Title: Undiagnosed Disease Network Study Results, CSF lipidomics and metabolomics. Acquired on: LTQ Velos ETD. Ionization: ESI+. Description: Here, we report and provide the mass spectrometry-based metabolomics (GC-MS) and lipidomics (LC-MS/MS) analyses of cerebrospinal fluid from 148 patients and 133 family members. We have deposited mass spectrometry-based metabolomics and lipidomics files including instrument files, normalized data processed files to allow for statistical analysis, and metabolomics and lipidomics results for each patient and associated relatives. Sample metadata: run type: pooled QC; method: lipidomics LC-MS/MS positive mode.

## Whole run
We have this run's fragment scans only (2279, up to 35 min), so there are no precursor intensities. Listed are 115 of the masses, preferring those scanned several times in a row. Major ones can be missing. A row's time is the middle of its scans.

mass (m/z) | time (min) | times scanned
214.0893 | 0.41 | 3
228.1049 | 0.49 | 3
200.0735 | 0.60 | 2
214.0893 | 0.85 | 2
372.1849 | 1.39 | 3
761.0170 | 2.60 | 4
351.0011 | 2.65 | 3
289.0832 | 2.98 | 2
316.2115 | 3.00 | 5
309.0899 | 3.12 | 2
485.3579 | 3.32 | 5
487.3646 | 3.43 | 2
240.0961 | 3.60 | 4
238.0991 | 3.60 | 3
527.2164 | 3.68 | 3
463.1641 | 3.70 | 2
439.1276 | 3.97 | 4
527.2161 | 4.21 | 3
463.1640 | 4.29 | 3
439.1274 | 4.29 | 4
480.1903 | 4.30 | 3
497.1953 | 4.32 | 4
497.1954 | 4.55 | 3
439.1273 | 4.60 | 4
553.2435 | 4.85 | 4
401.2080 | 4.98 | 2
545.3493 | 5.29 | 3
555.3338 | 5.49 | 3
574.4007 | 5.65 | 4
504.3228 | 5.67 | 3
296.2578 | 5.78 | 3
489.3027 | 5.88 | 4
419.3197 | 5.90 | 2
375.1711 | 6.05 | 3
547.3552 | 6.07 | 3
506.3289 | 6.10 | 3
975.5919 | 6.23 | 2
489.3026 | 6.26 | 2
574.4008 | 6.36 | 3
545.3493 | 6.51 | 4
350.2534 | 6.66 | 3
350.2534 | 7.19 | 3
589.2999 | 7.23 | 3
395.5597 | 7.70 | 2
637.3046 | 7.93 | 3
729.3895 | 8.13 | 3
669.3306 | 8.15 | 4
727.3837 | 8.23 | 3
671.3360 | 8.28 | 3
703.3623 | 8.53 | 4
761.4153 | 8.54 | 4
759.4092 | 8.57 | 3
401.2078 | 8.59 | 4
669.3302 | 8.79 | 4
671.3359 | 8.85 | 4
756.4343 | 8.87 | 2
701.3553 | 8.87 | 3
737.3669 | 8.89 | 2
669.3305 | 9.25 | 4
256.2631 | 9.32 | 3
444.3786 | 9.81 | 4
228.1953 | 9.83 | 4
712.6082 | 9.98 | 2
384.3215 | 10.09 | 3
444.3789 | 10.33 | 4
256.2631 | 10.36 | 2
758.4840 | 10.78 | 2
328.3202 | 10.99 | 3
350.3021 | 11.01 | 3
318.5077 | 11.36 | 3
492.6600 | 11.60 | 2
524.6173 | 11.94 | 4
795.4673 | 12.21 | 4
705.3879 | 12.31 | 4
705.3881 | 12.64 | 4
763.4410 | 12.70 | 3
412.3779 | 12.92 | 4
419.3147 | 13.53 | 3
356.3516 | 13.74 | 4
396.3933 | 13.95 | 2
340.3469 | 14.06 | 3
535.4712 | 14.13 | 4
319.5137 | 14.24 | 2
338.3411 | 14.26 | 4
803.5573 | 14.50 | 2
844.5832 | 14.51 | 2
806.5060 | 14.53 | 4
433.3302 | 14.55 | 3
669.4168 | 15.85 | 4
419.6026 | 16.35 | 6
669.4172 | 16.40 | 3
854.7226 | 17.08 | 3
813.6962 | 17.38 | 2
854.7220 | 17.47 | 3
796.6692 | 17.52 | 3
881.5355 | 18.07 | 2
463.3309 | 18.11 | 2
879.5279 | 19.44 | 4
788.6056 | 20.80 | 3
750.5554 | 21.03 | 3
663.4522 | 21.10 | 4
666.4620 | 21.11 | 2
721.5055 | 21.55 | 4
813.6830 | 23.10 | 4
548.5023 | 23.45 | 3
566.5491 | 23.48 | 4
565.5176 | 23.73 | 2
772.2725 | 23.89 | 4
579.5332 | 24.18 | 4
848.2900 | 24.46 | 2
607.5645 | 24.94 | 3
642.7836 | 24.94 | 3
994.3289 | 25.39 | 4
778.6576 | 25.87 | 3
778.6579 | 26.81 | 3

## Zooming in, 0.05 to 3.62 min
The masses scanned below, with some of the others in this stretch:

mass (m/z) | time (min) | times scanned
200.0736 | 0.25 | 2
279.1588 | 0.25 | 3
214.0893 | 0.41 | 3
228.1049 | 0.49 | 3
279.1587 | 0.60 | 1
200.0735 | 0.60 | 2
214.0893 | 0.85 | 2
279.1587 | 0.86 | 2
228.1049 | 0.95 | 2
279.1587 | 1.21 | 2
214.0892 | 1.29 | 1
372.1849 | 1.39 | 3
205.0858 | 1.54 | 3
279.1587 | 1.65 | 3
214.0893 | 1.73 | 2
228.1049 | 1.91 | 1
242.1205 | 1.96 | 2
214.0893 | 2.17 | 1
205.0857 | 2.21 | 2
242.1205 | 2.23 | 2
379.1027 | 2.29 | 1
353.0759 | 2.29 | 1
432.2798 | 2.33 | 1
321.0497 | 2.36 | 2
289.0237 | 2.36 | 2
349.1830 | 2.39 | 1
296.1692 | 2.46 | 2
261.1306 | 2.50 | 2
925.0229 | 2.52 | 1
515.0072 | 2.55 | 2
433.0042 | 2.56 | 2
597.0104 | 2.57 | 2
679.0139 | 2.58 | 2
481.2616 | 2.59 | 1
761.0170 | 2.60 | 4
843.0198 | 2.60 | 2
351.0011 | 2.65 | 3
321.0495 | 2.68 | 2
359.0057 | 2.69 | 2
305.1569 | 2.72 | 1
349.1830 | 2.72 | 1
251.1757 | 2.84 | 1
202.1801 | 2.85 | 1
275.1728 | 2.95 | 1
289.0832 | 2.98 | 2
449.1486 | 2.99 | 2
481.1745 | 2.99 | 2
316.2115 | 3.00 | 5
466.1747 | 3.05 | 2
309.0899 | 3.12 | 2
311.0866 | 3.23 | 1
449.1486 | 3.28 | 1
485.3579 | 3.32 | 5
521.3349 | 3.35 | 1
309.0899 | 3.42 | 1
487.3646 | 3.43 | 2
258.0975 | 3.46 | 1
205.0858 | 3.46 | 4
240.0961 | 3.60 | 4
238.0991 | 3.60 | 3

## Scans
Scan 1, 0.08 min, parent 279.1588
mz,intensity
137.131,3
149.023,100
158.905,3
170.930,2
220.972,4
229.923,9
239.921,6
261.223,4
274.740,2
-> Likely formula C16H22O4 ([M+H]+, ion C16H23O4+). Likely class: Benzene and substituted derivatives.
Assigned peaks:
- 149.023 C8H5O3+

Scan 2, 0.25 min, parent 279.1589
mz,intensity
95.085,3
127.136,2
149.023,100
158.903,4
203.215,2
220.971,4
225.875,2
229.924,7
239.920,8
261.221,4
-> Likely formula C16H22O4 ([M+H]+, ion C16H23O4+). Likely class: Benzene and substituted derivatives. A better scan would help confirm this.
Assigned peaks:
- 149.023 C8H5O3+

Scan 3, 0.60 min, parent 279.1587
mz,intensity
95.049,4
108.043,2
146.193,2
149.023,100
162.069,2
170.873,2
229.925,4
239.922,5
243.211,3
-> Likely formula C16H22O4 ([M+H]+, ion C16H23O4+). Likely class: Benzene and substituted derivatives.
Assigned peaks:
- 149.023 C8H5O3+

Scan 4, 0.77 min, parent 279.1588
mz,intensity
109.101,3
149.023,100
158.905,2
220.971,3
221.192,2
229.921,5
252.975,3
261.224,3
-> Likely formula C16H22O4 ([M+H]+, ion C16H23O4+). Likely class: Benzene and substituted derivatives.
Assigned peaks:
- 149.023 C8H5O3+

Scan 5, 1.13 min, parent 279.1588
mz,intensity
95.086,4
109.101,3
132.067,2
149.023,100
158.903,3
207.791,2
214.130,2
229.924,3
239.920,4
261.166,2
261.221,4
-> Likely formula C16H22O4 ([M+H]+, ion C16H23O4+). Likely class: Benzene and substituted derivatives.
Assigned peaks:
- 149.023 C8H5O3+

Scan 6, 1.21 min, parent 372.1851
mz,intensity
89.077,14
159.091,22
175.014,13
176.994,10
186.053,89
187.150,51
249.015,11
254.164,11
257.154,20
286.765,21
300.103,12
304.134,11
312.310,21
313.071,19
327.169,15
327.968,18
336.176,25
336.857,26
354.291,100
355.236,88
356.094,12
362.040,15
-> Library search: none. No formula scored well.

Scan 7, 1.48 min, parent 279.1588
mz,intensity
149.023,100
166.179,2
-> Likely formula C16H22O4 ([M+H]+, ion C16H23O4+). Likely class: Benzene and substituted derivatives.
Assigned peaks:
- 149.023 C8H5O3+

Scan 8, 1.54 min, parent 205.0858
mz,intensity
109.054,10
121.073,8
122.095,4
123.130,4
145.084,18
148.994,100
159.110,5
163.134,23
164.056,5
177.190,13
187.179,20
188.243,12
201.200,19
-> Tentative composition C12H13O3+. A better scan would help confirm this. Some main peaks are unassigned, so the spectrum may be mixed.

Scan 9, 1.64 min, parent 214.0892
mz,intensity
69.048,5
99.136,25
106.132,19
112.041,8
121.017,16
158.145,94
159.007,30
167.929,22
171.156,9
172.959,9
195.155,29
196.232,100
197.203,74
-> Tentative composition C10H16NO2S+. A better scan would help confirm this. Some main peaks are unassigned, so the spectrum may be mixed.

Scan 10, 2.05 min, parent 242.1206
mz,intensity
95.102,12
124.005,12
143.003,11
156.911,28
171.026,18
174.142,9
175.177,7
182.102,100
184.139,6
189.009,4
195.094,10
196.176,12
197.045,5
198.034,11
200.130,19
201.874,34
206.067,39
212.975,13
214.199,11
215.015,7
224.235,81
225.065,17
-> Tentative composition C12H20NO2S+. A better scan would help confirm this. Some main peaks are unassigned, so the spectrum may be mixed.

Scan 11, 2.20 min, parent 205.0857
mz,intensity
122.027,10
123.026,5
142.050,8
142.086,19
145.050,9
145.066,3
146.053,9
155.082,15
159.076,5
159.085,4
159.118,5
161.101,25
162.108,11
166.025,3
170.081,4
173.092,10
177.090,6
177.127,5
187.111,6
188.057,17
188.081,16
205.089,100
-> Tentative composition C12H13O3+. A better scan would help confirm this.

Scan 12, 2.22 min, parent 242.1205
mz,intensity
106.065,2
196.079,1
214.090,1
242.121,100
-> Likely formula C12H19NO2S ([M+H]+, ion C12H20NO2S+). A better scan would help confirm this.
Assigned peaks:
- 106.065 C7H8N+
- 196.079 C10H14NOS+
- 214.090 C10H16NO2S+
- 242.121 C12H20NO2S+ (precursor)
Candidates for C12H19NO2S [M+H]+, with the chance of each:
- CCSc1cc(OC)c(CCN)cc1OC: 37%
- 1-(2,5-dimethoxy-4-methylsulfanylphenyl)propan-2-amine, COc1cc(SC)c(OC)cc1CC(C)N: 3%
- not listed: 60%

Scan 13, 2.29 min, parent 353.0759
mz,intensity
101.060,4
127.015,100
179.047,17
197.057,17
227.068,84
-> Likely formula C9H22O10P2 ([M+H]+, ion C9H23O10P2+).
Assigned peaks:
- 127.015 C2H8O4P+
- 179.047 C6H12O4P+
- 197.057 C6H14O5P+
- 227.068 C7H16O6P+
Candidates for C9H22O10P2 [M+H]+, with the chance of each:
- COP(=O)(OC)OCC(CO)(CO)COP(=O)(OC)OC (in silico): 18%
- not listed: 82%

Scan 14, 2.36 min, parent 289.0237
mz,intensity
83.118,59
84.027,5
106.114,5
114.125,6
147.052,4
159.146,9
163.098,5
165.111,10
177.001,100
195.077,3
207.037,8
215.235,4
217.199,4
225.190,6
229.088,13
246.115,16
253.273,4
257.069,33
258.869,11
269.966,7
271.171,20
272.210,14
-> Composition C7H15O8P2+; not identified further. A better scan would help confirm this. Some main peaks are unassigned, so the spectrum may be mixed.

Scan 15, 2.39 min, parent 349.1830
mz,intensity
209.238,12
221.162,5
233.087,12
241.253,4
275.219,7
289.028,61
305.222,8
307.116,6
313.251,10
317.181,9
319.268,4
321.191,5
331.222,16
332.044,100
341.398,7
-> Tentative composition C14H30NaO8+. This ion alone may not settle the call.

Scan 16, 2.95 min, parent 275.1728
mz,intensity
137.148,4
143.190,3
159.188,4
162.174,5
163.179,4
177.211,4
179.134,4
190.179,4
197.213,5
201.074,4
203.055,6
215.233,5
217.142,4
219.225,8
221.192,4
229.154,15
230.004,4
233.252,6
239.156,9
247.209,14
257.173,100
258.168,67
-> Composition C14H24N2NaO2+; not identified further. This ion alone may not settle the call. Some main peaks are unassigned, so the spectrum may be mixed.

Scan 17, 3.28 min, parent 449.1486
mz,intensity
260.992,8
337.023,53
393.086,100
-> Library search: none. Ranked ion formulas (unconfirmed): C20H25N4O6S+, score 0.17. Mass differences fit C4H8 to 393.086.

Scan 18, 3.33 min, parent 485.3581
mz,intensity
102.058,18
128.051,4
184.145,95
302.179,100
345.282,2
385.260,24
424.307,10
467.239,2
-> Likely formula C26H48N2O6 ([M+H]+, ion C26H49N2O6+). A better scan would help confirm this.
Assigned peaks:
- 385.260 C21H37O6+
- 424.307 C24H42NO5+
Candidates for C26H48N2O6 [M+H]+, with the chance of each:
- CC1(C)CC(OC(=O)CCC(=O)OC2CC(C)(C)N(CCO)C(C)(C)C2)CC(C)(C)N1CCO: 44%
- CCON1C(C)(C)CC(OC(=O)CCC(=O)OC2CC(C)(C)N(OCC)C(C)(C)C2)CC1(C)C: 5%
- not listed: 51%

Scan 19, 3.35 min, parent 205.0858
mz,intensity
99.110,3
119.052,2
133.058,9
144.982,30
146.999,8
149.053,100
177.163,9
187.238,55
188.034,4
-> Tentative composition C12H13O3+. A better scan would help confirm this. Some main peaks are unassigned, so the spectrum may be mixed.

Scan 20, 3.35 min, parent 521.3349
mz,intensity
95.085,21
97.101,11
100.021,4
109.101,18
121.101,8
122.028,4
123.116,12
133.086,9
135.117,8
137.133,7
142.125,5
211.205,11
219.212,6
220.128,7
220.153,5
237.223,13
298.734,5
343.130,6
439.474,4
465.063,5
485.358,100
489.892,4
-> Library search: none. No formula scored well. Mass differences fit HCl to 485.358. Small ions: 137.133 C10H17+, 97.101 C7H13+.

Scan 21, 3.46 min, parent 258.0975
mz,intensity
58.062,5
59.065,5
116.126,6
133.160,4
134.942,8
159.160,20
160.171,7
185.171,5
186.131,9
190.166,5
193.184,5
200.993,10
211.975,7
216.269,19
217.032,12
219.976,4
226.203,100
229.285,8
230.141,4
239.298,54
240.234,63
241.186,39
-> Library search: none. No formula scored well.

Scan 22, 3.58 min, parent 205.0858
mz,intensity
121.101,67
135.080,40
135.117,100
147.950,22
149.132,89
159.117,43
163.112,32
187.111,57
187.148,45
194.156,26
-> Tentative composition C12H13O3+. A better scan would help confirm this.

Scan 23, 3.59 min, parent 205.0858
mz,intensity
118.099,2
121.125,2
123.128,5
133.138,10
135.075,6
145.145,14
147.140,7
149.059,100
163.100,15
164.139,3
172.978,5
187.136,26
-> Tentative composition C12H13O3+. A better scan would help confirm this.
Assigned peaks:
- 149.059 C9H9O2+

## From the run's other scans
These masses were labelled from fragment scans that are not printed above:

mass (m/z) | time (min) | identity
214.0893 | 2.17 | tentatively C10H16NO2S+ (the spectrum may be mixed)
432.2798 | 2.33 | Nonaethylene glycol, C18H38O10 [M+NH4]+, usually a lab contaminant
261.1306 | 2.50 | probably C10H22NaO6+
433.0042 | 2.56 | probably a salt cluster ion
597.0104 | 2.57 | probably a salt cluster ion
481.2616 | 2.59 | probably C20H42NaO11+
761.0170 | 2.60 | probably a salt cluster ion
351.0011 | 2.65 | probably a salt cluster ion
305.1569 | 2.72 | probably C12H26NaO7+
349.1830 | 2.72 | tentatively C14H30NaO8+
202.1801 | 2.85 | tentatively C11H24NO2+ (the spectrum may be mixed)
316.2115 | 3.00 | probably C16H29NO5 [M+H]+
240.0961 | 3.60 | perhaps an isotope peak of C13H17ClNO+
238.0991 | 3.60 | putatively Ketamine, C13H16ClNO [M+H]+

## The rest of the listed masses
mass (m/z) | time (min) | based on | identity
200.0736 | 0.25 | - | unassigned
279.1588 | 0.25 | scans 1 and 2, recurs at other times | probably C16H22O4 [M+H]+ (perhaps background, or a peak's tail)
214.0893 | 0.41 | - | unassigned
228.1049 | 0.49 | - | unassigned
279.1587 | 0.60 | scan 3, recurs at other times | probably C16H22O4 [M+H]+ (perhaps background, or a peak's tail)
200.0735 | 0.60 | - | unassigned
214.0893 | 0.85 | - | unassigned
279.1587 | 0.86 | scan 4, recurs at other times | probably C16H22O4 [M+H]+ (perhaps background, or a peak's tail)
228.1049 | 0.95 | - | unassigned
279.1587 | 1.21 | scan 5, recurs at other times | probably C16H22O4 [M+H]+ (perhaps background, or a peak's tail)
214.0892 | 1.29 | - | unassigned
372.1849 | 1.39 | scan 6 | unassigned
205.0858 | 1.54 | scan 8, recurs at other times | tentatively C12H13O3+ (the spectrum may be mixed) (perhaps background, or a peak's tail)
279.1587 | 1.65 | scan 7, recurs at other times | probably C16H22O4 [M+H]+ (perhaps background, or a peak's tail)
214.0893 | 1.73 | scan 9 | tentatively C10H16NO2S+ (the spectrum may be mixed)
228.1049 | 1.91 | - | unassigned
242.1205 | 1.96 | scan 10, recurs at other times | tentatively C12H20NO2S+ (the spectrum may be mixed) (perhaps background, or a peak's tail)
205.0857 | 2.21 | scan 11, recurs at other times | tentatively C12H13O3+ (perhaps background, or a peak's tail)
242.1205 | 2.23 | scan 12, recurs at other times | probably C12H19NO2S [M+H]+ (perhaps background, or a peak's tail)
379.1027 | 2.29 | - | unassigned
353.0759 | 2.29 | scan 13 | probably C9H22O10P2 [M+H]+
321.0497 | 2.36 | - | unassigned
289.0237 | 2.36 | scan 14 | probably C7H15O8P2+ (the spectrum may be mixed)
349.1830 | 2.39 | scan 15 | tentatively C14H30NaO8+
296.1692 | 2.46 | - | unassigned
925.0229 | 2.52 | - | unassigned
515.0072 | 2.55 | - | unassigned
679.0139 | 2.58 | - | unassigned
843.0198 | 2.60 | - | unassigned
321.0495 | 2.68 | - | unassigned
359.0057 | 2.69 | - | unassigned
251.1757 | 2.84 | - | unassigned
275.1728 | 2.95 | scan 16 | probably C14H24N2NaO2+ (the spectrum may be mixed)
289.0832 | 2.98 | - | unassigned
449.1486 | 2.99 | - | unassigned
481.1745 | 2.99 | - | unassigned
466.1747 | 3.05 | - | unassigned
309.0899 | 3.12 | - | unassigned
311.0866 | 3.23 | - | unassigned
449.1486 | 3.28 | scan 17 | unassigned
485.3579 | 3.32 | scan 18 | probably C26H48N2O6 [M+H]+
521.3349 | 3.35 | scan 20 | unassigned
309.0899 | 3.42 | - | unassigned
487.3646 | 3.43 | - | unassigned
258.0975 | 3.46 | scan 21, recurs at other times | unassigned (perhaps background, or a peak's tail)
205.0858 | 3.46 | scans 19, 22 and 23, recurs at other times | tentatively C12H13O3+ (the spectrum may be mixed) (perhaps background, or a peak's tail)